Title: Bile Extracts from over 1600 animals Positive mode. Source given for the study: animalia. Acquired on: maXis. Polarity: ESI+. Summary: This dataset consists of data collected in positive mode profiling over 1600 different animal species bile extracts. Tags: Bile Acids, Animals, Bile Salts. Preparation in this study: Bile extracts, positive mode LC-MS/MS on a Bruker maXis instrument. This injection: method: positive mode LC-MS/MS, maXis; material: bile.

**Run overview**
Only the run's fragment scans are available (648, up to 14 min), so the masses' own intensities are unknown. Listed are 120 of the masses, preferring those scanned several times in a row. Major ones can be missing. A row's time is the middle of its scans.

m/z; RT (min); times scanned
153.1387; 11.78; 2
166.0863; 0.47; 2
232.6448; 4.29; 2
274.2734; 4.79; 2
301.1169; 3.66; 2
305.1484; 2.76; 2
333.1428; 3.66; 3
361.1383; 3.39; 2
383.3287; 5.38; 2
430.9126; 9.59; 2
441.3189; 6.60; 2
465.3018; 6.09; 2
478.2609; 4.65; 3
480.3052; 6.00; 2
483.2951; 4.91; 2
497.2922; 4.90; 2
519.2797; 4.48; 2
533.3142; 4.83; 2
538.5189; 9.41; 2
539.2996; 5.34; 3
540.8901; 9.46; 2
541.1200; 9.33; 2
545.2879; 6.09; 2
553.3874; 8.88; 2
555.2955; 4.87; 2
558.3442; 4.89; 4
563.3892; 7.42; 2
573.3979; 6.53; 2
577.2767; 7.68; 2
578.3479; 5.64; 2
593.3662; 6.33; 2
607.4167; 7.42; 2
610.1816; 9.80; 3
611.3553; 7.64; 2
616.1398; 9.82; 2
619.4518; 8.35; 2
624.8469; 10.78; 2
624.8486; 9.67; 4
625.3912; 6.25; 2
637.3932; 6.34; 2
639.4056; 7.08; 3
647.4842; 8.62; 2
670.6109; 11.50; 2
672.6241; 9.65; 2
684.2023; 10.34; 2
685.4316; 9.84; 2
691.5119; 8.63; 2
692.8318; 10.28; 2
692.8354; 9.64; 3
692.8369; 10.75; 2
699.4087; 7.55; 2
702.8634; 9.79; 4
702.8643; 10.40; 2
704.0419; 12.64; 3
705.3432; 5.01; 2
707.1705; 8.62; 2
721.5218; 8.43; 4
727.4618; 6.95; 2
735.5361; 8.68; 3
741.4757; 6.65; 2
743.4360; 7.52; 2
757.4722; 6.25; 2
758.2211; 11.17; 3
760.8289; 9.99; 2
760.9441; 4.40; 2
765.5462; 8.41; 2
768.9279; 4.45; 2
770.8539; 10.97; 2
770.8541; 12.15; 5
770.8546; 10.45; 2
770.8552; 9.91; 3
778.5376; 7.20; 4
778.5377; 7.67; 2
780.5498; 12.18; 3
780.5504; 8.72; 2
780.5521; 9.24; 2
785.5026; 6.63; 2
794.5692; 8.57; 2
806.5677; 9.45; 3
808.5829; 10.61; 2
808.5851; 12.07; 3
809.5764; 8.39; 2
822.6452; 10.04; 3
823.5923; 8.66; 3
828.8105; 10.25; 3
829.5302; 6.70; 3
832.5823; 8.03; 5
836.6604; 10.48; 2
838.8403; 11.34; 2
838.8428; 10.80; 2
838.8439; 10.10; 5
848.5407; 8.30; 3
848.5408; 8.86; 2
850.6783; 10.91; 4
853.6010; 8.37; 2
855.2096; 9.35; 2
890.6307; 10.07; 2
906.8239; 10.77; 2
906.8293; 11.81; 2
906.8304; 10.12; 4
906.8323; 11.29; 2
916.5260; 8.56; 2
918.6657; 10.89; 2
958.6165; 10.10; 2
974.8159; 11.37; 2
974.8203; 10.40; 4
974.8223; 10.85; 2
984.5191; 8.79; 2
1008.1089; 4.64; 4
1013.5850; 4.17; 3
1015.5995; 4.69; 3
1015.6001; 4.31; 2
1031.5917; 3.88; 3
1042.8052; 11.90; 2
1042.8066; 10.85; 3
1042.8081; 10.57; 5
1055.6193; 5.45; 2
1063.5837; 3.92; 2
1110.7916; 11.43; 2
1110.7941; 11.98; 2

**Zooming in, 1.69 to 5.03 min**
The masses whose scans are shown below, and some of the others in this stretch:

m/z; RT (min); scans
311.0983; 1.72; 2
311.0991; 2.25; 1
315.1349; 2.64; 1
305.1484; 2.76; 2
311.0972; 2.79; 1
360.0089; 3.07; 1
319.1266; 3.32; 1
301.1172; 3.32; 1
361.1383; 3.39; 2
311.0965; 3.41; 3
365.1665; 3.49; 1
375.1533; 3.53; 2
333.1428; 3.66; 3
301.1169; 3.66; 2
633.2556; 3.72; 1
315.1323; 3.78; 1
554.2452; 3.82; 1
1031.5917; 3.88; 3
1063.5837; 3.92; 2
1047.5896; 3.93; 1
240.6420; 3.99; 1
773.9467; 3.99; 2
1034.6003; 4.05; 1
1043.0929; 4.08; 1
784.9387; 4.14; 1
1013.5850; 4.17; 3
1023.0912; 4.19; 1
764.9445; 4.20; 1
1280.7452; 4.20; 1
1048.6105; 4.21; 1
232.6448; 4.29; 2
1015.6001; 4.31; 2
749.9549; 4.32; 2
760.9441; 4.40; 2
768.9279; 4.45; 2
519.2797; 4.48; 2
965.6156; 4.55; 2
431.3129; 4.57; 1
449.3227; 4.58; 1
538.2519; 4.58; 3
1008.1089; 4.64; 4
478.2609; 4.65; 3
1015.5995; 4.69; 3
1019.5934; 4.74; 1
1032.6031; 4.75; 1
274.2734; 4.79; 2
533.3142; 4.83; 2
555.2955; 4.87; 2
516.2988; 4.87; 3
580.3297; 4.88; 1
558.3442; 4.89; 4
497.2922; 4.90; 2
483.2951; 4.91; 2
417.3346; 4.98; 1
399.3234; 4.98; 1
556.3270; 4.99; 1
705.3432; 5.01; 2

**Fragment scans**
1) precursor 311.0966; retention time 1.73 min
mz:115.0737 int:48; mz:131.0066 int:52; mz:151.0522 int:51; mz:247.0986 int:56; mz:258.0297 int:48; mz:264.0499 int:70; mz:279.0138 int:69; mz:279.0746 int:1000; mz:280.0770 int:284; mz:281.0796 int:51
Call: Tentatively COC(=O)c1cccnc1Nc1cccc(C(F)(F)F)c1C (C15H13F3N2O2, [M+H]+). This scan alone may not settle the call. (p = 0.64).
Peaks: 115.0737 = C6H11O2+ loss of C9H3F3N2; 279.0746 = C14H10F3N2O+ loss of CH4O
Structure candidates for C15H13F3N2O2 [M+H]+, most likely first: COC(=O)c1cccnc1Nc1cccc(C(F)(F)F)c1C (64%); other (36%)

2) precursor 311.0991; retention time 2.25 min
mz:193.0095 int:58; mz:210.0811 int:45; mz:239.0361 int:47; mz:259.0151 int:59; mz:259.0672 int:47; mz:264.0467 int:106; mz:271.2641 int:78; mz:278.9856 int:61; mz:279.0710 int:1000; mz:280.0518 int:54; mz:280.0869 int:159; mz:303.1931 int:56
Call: Likely formula C15H16N2O4 ([M+Na]+, ion C15H16N2NaO4+). This ion alone may not settle the call. (p = 0.73).
Peaks: 259.0672 = C11H12N2NaO4+ loss of C4H4; 279.0710 = C14H12N2NaO3+ loss of CH4O

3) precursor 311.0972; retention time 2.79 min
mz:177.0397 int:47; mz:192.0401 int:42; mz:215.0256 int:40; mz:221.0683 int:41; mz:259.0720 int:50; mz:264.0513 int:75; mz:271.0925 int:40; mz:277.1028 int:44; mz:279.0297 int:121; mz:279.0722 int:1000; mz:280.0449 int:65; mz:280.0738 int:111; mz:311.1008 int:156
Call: Tentatively COC(=O)c1cccnc1Nc1cccc(C(F)(F)F)c1C (C15H13F3N2O2, [M+H]+). (p = 0.66).
Peaks: 271.0925 = C14H14F3O2+ loss of CN2; 279.0722 = C14H10F3N2O+ loss of CH4O; 311.1008 = C15H14F3N2O2+ (precursor)
Structure candidates for C15H13F3N2O2 [M+H]+, most likely first: COC(=O)c1cccnc1Nc1cccc(C(F)(F)F)c1C (66%); other (34%)

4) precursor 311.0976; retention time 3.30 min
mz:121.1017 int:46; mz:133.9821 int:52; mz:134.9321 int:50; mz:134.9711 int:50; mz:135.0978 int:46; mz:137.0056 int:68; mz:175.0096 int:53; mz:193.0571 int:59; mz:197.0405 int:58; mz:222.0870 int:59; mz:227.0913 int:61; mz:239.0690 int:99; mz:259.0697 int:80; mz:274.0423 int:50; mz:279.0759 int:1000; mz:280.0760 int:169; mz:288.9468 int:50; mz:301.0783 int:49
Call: Tentatively COC(=O)c1cccnc1Nc1cccc(C(F)(F)F)c1C (C15H13F3N2O2, [M+H]+). This scan alone may not settle the call. (p = 0.64).
Peaks: 239.0690 = C13H10F3O+ loss of C2H4N2O; 279.0759 = C14H10F3N2O+ loss of CH4O
Structure candidates for C15H13F3N2O2 [M+H]+, most likely first: COC(=O)c1cccnc1Nc1cccc(C(F)(F)F)c1C (64%); other (36%)

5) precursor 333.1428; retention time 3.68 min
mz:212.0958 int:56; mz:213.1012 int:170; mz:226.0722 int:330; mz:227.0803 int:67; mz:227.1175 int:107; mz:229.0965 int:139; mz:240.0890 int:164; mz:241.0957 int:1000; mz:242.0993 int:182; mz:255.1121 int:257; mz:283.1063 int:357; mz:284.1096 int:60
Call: Likely formula C17H20N2O5 ([M+H]+, ion C17H21N2O5+). (p = 0.93).
Peaks: 213.1012 = C13H13N2O+ loss of C4H8O4; 226.0722 = C10H12NO5+ loss of C7H9N; 227.0803 = C13H11N2O2+ loss of C4H10O3; 227.1175 = C14H15N2O+ loss of C3H6O4; 229.0965 = C13H13N2O2+ loss of C4H8O3; 241.0957 = C14H13N2O2+ loss of C3H8O3; 255.1121 = C15H15N2O2+ loss of C2H6O3; 283.1063 = C16H15N2O3+

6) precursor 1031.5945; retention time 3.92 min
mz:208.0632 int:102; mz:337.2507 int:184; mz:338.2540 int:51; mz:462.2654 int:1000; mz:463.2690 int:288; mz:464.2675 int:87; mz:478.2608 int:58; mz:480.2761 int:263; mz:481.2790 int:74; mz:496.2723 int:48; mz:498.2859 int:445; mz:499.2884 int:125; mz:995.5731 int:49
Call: Composition C52H91N2O14S2+; not identified further. (p = 1.00). Likely class: Steroids and steroid derivatives.
Peaks: 208.0632 = C7H14NO4S+; 995.5731 = C52H87N2O12S2+ loss of 2 H2O

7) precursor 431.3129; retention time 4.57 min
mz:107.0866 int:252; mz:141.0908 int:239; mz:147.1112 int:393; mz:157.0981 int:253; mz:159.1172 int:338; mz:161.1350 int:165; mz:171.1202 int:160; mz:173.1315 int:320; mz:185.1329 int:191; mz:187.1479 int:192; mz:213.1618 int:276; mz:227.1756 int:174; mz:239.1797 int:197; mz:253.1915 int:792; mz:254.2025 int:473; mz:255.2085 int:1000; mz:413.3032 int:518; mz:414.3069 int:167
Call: Likely formula C27H46O6 ([M+H-2H2O]+, ion C27H43O4+). (p = 0.76). Likely class: Steroids and steroid derivatives.
Peaks: 107.0866 = C8H11+; 141.0908 = C8H13O2+; 159.1172 = C12H15+; 173.1315 = C13H17+; 185.1329 = C14H17+; 187.1479 = C14H19+; 213.1618 = C16H21+; 239.1797 = C18H23+ loss of C9H20O4; 255.2085 = C19H27+ loss of C8H16O4; 413.3032 = C27H41O3+ loss of H2O

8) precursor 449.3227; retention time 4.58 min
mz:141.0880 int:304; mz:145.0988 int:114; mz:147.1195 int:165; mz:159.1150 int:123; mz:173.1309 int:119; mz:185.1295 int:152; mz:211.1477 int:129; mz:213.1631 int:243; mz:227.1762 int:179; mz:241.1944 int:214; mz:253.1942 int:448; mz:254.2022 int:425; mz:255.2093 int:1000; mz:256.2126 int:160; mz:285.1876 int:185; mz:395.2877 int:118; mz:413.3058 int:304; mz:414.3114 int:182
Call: Elutes with scan 7, and together they fit one molecule, C27H46O6, as [M+H-2H2O]+ there and [M+H-H2O]+ here. So this ion is probably C27H45O5+.
Peaks: 159.1150 = C12H15+; 173.1309 = C13H17+; 211.1477 = C16H19+; 213.1631 = C16H21+; 241.1944 = C18H25+; 255.2093 = C19H27+ loss of C8H18O5; 413.3058 = C27H41O3+ loss of 2 H2O
Structure candidates, most likely first: CC(CCC(O)C(C)C(=O)O)C1CCC2C3C(O)CC4CC(O)CCC4(C)C3CC(O)C12C as [M+H-H2O]+ (10%); C=CCC(CC(C)C1CCC2C3C(O)CC4CC(O)CCC4(C)C3CC(O)C12C)C(=O)O as [M+H]+ (4%); other (86%)

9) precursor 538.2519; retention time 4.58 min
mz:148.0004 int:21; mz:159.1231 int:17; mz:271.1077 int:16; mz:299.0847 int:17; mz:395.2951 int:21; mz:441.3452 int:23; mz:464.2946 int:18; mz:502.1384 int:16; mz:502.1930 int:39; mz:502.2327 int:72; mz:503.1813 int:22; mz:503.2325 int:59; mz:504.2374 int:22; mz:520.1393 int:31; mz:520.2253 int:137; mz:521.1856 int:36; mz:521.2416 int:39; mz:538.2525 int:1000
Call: Losses from the precursor: 2 H2O to 502.2327. No confident formula. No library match.

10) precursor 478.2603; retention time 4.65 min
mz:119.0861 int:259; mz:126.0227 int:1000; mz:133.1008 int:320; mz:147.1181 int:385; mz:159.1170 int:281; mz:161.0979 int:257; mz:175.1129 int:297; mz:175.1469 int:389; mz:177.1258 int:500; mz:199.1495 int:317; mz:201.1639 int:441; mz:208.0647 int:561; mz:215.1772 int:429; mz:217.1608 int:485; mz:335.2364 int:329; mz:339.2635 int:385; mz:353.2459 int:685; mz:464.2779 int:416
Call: Composition C26H40NO5S+; not identified further. (p = 0.98). Likely class: Steroids and steroid derivatives.
Peaks: 119.0861 = C9H11+; 126.0227 = C2H8NO3S+; 133.1008 = C10H13+; 147.1181 = C11H15+; 159.1170 = C12H15+; 161.0979 = C8H17OS+; 175.1129 = C12H15O+; 175.1469 = C13H19+; 177.1258 = C12H17O+; 201.1639 = C15H21+; 208.0647 = C7H14NO4S+; 215.1772 = C16H23+; 217.1608 = C12H25OS+; 335.2364 = C24H31O+; 353.2459 = C24H33O2+ loss of C2H7NO3S

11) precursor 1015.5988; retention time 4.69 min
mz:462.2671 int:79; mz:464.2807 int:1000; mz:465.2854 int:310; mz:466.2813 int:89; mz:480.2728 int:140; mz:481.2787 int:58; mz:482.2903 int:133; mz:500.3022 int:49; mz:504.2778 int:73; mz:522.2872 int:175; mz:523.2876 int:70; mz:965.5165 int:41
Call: Best ion formula, uncertain: C54H88NaO16+. This ion alone may not settle the call.

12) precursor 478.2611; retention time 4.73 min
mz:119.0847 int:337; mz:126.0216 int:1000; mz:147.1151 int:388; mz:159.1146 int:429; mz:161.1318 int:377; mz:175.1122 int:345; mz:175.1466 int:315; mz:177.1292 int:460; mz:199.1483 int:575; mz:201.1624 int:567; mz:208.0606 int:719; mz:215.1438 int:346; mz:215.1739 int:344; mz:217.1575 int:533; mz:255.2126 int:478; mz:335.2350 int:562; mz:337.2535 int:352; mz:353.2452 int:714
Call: Best ion formula, uncertain: C26H40NO5S+. This scan alone may not settle the call. (p = 0.78).
Peaks: 119.0847 = C9H11+; 126.0216 = C2H8NO3S+; 147.1151 = C11H15+; 161.1318 = C12H17+; 175.1122 = C12H15O+; 175.1466 = C13H19+; 177.1292 = C9H21OS+; 199.1483 = C15H19+; 201.1624 = C15H21+; 208.0606 = C10H10NO4+; 215.1438 = C15H19O+; 217.1575 = C15H21O+; 335.2350 = C24H31O+; 353.2452 = C24H33O2+ loss of C2H7NO3S

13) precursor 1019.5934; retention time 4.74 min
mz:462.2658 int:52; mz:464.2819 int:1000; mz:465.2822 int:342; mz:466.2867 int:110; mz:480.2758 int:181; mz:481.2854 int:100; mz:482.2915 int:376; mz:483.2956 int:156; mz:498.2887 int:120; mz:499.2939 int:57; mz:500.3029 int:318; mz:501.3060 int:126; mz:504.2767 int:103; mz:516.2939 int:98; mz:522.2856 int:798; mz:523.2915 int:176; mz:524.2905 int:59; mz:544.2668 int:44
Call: Best ion formula, uncertain: C54H89KN2NaO12+. This ion alone may not settle the call. (p = 0.70)

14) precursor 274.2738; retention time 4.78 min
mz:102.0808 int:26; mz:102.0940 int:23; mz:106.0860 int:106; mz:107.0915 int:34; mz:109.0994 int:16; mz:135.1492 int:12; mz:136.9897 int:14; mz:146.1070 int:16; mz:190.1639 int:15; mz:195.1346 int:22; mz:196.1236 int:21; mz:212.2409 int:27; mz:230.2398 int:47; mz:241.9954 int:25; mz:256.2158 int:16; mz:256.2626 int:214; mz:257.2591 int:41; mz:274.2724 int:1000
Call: Likely formula C16H35NO2 ([M+H]+, ion C16H36NO2+). This scan alone may not settle the call. (p = 0.83).
Peaks: 106.0860 = C4H12NO2+ loss of C12H24; 256.2626 = C16H34NO+ loss of H2O; 274.2724 = C16H36NO2+ (precursor)
Structure candidates, most likely first: Palmitic acid, CCCCCCCCCCCCCCCC(=O)O as [M+NH4]+ (13%); Lauryldiethanolamine, CCCCCCCCCCCCN(CCO)CCO as [M+H]+ (4%); other (83%)

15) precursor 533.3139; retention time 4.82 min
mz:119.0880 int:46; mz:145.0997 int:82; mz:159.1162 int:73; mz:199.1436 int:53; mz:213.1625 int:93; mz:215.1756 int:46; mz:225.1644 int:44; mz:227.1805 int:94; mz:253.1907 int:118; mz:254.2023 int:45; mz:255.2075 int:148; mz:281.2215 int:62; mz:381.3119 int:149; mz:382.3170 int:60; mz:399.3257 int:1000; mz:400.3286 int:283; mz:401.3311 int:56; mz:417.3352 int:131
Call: Likely formula C27H48O8S ([M+H]+, ion C27H49O8S+). (p = 0.94). Likely class: Steroids and steroid derivatives.
Peaks: 119.0880 = C6H15S+; 145.0997 = C11H13+; 159.1162 = C12H15+; 213.1625 = C16H21+; 225.1644 = C17H21+; 399.3257 = C24H47O2S+ loss of C3H2O6; 417.3352 = C24H49O3S+ loss of C3O5
Structure candidates for C27H48O8S [M+H]+, most likely first: 5b-Cyprinol sulfate, CC(CCCC(CO)COS(=O)(=O)O)C1CCC2C3C(O)CC4CC(O)CCC4(C)C3CC(O)C12C (25%); CC(CCCC(CO)CO)C1CCC2C3C(O)CC4CC(OS(=O)(=O)O)CCC4(C)C3CC(O)C12C (9%); CC(CO)C(CCC(C)C1CCC2C3C(O)CC4CC(O)CCC4(C)C3CC(O)C12C)OS(=O)(=O)O (in silico) (3%); other (63%)

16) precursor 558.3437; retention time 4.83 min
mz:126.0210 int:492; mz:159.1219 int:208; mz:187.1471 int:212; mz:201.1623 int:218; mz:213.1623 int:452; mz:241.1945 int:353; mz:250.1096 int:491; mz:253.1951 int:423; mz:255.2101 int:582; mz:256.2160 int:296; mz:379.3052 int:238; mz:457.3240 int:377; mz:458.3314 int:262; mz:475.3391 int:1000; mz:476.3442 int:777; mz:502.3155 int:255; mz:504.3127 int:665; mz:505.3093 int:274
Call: Best ion formula, uncertain: C29H52NO7S+. (p = 0.59).
Peaks: 126.0210 = C2H8NO3S+; 187.1471 = C14H19+; 201.1623 = C15H21+; 213.1623 = C16H21+; 241.1945 = C18H25+; 250.1096 = C10H20NO4S+; 253.1951 = C19H25+; 255.2101 = C19H27+; 458.3314 = C25H48NO4S+ loss of C4H4O3; 475.3391 = C29H47O5+; 476.3442 = C25H50NO5S+ loss of C4H2O2; 502.3155 = C26H48NO6S+ loss of C3H4O; 504.3127 = C29H46NO4S+ loss of 3 H2O
Structure candidates for C29H51NO7S [M+H]+, most likely first: CC(CCCC(C)C1CCC2C3C(O)CC4CC(O)CCC4(C)C3CC(O)C12C)C(=O)NCCS(=O)(=O)O (34%); CCC1C(O)C2C(CC(O)C3(C)C(C(C)CCC(=O)NC(C)CS(=O)(=O)O)CCC23)C2(C)CCC(O)CC12 (3%); other (63%)

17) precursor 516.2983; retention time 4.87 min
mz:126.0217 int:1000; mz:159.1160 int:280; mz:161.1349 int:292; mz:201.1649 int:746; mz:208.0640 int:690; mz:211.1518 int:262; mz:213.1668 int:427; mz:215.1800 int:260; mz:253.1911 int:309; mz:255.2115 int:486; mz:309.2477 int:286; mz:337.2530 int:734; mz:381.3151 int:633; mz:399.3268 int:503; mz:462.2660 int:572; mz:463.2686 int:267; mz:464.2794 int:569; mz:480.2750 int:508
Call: Likely CC(CC(O)C(=O)NCCS(=O)(=O)O)C1CCC2C3C(O)CC4CC(O)CCC4(C)C3CCC12C or a close isomer (C26H45NO7S, [M+H]+). (p = 0.75). Likely class: Steroids and steroid derivatives.
Peaks: 126.0217 = C2H8NO3S+; 159.1160 = C12H15+; 161.1349 = C9H21S+; 208.0640 = C7H14NO4S+; 211.1518 = C13H23S+; 213.1668 = C13H25S+; 215.1800 = C16H23+; 381.3151 = C24H45OS+ loss of C2HNO6; 462.2660 = C26H40NO4S+ loss of 3 H2O; 480.2750 = C26H42NO5S+ loss of 2 H2O
Structure candidates for C26H45NO7S [M+H]+, most likely first: CC(CC(O)C(=O)NCCS(=O)(=O)O)C1CCC2C3C(O)CC4CC(O)CCC4(C)C3CCC12C (40%); other (60%)

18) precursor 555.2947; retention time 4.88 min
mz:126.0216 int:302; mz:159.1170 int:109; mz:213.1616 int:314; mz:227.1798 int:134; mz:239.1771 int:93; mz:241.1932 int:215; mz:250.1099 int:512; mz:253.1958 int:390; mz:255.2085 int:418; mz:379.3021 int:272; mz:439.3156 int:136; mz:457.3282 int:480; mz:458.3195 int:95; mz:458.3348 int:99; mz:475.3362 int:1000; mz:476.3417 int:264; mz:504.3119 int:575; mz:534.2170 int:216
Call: Elutes with scan 15, and the two masses fit one molecule, C27H48O8S, as [M+H]+ there and [M+Na]+ here. That would make the ion C27H48NaO8S+.
Peaks: 159.1170 = C12H15+; 227.1798 = C17H23+; 457.3282 = C27H46NaO4+ loss of H2O4S; 475.3362 = C27H48NaO5+ loss of SO3

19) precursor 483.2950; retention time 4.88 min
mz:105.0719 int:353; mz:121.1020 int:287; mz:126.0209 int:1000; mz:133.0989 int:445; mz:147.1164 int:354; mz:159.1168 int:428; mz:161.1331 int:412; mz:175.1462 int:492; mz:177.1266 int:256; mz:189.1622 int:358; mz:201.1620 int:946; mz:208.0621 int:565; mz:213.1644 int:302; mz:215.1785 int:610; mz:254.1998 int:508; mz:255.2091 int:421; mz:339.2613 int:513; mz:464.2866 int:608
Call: Low-mass fragments fit 161.1331 C12H17+, 159.1168 C12H15+, 121.1020 C9H13+. Tentative formulas, best first: C27H39N4O4+ 0.16. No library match.

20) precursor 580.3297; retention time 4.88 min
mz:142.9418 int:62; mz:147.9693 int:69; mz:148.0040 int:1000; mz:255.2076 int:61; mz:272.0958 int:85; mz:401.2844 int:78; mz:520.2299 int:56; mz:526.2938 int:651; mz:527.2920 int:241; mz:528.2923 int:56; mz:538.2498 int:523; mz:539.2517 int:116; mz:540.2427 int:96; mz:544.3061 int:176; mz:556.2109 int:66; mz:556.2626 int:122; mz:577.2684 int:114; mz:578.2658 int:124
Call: Best ion formula, uncertain: C29H51NNaO7S+. (p = 0.56). Likely class: Steroids and steroid derivatives.
Peaks: 142.9418 = C2NaO4S+; 147.9693 = C3H2NO4S+; 272.0958 = C12H18NO4S+; 528.2923 = C25H47NNaO7S+ loss of C4H4

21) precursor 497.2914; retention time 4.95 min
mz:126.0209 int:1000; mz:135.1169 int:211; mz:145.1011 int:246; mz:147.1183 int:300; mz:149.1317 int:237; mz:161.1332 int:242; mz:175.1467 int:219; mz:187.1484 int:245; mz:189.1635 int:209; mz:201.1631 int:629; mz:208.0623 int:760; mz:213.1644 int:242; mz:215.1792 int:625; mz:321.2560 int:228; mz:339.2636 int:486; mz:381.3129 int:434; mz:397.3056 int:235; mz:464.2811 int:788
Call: Composition C27H45O6S+; not identified further. (p = 0.90). Likely class: Steroids and steroid derivatives. This scan alone may not settle the call.
Peaks: 135.1169 = C10H15+; 145.1011 = C11H13+; 149.1317 = C11H17+; 161.1332 = C12H17+; 175.1467 = C13H19+; 187.1484 = C14H19+; 189.1635 = C14H21+; 201.1631 = C15H21+; 213.1644 = C16H21+; 215.1792 = C16H23+; 321.2560 = C24H33+; 397.3056 = C27H41O2+

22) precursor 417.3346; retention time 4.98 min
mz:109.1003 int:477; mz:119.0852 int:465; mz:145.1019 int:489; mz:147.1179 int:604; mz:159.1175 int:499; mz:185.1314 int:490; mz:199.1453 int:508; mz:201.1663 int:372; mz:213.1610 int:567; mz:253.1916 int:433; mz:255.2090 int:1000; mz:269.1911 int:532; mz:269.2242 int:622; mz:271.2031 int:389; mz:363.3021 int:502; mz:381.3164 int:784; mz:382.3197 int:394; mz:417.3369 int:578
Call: Composition C27H45O3+; not identified further. (p = 1.00). Likely class: Steroids and steroid derivatives.
Peaks: 109.1003 = C8H13+; 119.0852 = C9H11+; 145.1019 = C11H13+; 147.1179 = C11H15+; 159.1175 = C12H15+; 185.1314 = C14H17+; 255.2090 = C19H27+ loss of C8H18O3; 269.2242 = C20H29+ loss of C7H16O3; 271.2031 = C19H27O+ loss of C8H18O2; 363.3021 = C27H39+ loss of 3 H2O; 381.3164 = C27H41O+ loss of 2 H2O; 417.3369 = C27H45O3+ (precursor)

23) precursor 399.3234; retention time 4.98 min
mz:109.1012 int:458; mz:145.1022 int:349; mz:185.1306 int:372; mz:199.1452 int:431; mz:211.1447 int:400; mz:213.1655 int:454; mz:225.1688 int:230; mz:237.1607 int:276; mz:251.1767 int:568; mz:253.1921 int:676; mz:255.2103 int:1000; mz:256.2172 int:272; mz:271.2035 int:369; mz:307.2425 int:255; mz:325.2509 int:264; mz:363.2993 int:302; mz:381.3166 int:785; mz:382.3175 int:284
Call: Composition C27H43O2+; not identified further. (p = 0.98). Likely class: Steroids and steroid derivatives. This scan alone may not settle the call.
Peaks: 109.1012 = C8H13+; 145.1022 = C11H13+; 185.1306 = C14H17+; 255.2103 = C19H27+ loss of C8H16O2; 271.2035 = C19H27O+ loss of C8H16O; 325.2509 = C23H33O+ loss of C4H10O; 381.3166 = C27H41O+ loss of H2O
Structure candidates for C27H46O4 [M+H-2H2O]+, most likely first: 3alpha,7alpha,12alpha-trihydroxy-5beta-cholestan-26-al, CC(C=O)CCCC(C)C1CCC2C3C(O)CC4CC(O)CCC4(C)C3CC(O)C12C (15%); other (85%)

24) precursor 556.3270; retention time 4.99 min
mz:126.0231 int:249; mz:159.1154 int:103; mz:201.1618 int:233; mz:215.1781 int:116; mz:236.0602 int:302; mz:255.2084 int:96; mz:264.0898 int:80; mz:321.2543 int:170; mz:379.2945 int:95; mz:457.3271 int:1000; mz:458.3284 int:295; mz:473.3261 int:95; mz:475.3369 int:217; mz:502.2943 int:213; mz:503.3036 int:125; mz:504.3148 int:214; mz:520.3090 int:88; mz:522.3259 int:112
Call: Likely formula C29H49NO7S ([M+H]+, ion C29H50NO7S+). (p = 0.78). Likely class: Steroids and steroid derivatives. This scan alone may not settle the call.
Peaks: 126.0231 = C2H8NO3S+; 159.1154 = C12H15+; 201.1618 = C15H21+; 215.1781 = C16H23+; 236.0602 = C8H14NO5S+; 255.2084 = C19H27+; 264.0898 = C10H18NO5S+; 457.3271 = C29H45O4+; 475.3369 = C29H47O5+ loss of H3NO2S; 503.3036 = C26H47O7S+ loss of C3H3N; 520.3090 = C29H46NO5S+ loss of 2 H2O
Structure candidates for C29H49NO7S [M+H]+, most likely first: CC(C(=O)CCC(C)C1CCC2C3C(O)CC4CC(O)CCC4(C)C3CCC12C)C(=O)NCCS(=O)(=O)O (in silico) (20%); other (80%)

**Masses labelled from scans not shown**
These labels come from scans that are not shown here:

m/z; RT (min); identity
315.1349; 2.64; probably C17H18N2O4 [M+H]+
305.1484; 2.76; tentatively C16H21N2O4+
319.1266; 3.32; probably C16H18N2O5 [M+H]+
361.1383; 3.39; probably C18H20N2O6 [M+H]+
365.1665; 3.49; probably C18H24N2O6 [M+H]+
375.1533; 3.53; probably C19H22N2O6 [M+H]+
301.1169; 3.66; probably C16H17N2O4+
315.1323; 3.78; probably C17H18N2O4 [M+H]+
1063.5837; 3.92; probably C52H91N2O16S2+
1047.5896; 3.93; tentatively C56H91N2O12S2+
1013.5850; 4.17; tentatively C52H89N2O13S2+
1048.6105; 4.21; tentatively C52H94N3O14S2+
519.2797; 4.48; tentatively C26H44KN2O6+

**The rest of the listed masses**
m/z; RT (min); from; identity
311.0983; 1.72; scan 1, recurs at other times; tentatively COC(=O)c1cccnc1Nc1cccc(C(F)(F)F)c1C, C15H13F3N2O2 [M+H]+ (perhaps background, or a peak's tail)
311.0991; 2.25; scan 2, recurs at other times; probably C15H16N2O4 [M+Na]+ (perhaps background, or a peak's tail)
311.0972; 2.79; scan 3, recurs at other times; tentatively COC(=O)c1cccnc1Nc1cccc(C(F)(F)F)c1C, C15H13F3N2O2 [M+H]+ (perhaps background, or a peak's tail)
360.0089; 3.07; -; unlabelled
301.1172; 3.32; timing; probably [M+H-H2O]+ of the molecule that gives 319.1266 (C16H18N2O5)
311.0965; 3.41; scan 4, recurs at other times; tentatively COC(=O)c1cccnc1Nc1cccc(C(F)(F)F)c1C, C15H13F3N2O2 [M+H]+ (perhaps background, or a peak's tail)
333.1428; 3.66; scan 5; probably C17H20N2O5 [M+H]+
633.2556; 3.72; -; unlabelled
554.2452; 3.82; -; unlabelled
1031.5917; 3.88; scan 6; C52H91N2O14S2+
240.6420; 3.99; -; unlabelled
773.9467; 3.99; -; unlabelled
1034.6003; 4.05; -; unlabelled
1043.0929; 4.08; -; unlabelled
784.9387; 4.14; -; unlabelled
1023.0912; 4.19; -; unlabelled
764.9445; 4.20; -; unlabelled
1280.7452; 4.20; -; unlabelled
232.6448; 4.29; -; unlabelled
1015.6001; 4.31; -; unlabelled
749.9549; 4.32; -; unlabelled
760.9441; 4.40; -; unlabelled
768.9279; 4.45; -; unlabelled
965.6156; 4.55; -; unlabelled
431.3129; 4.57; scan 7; probably C27H46O6 [M+H-2H2O]+
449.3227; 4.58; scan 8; C27H45O5+
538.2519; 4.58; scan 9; unlabelled
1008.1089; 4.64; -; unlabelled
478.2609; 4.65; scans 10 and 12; C26H40NO5S+
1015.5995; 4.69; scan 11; tentatively C54H88NaO16+
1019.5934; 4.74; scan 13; tentatively C54H89KN2NaO12+
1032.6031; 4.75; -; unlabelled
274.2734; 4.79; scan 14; probably C16H35NO2 [M+H]+
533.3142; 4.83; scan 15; probably C27H48O8S [M+H]+
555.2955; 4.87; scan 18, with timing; probably [M+Na]+ of the molecule that gives 533.3142 (C27H48O8S)
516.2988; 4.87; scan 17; likely CC(CC(O)C(=O)NCCS(=O)(=O)O)C1CCC2C3C(O)CC4CC(O)CCC4(C)C3CCC12C or an isomer, C26H45NO7S [M+H]+
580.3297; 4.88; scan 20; tentatively C29H51NNaO7S+
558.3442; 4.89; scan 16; tentatively C29H52NO7S+
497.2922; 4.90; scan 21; probably C27H45O6S+
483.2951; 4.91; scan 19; unlabelled
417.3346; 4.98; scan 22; C27H45O3+
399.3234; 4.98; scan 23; probably C27H43O2+
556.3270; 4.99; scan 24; probably C29H49NO7S [M+H]+
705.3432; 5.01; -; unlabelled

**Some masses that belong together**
- At 3.32 min, 2 masses probably come from one molecule, C16H18N2O5: 319.1266 [M+H]+ and 301.1172 [M+H-H2O]+.
- At 4.83 min, 2 masses probably come from one molecule, C27H48O8S: 533.3142 [M+H]+ and 555.2955 [M+Na]+.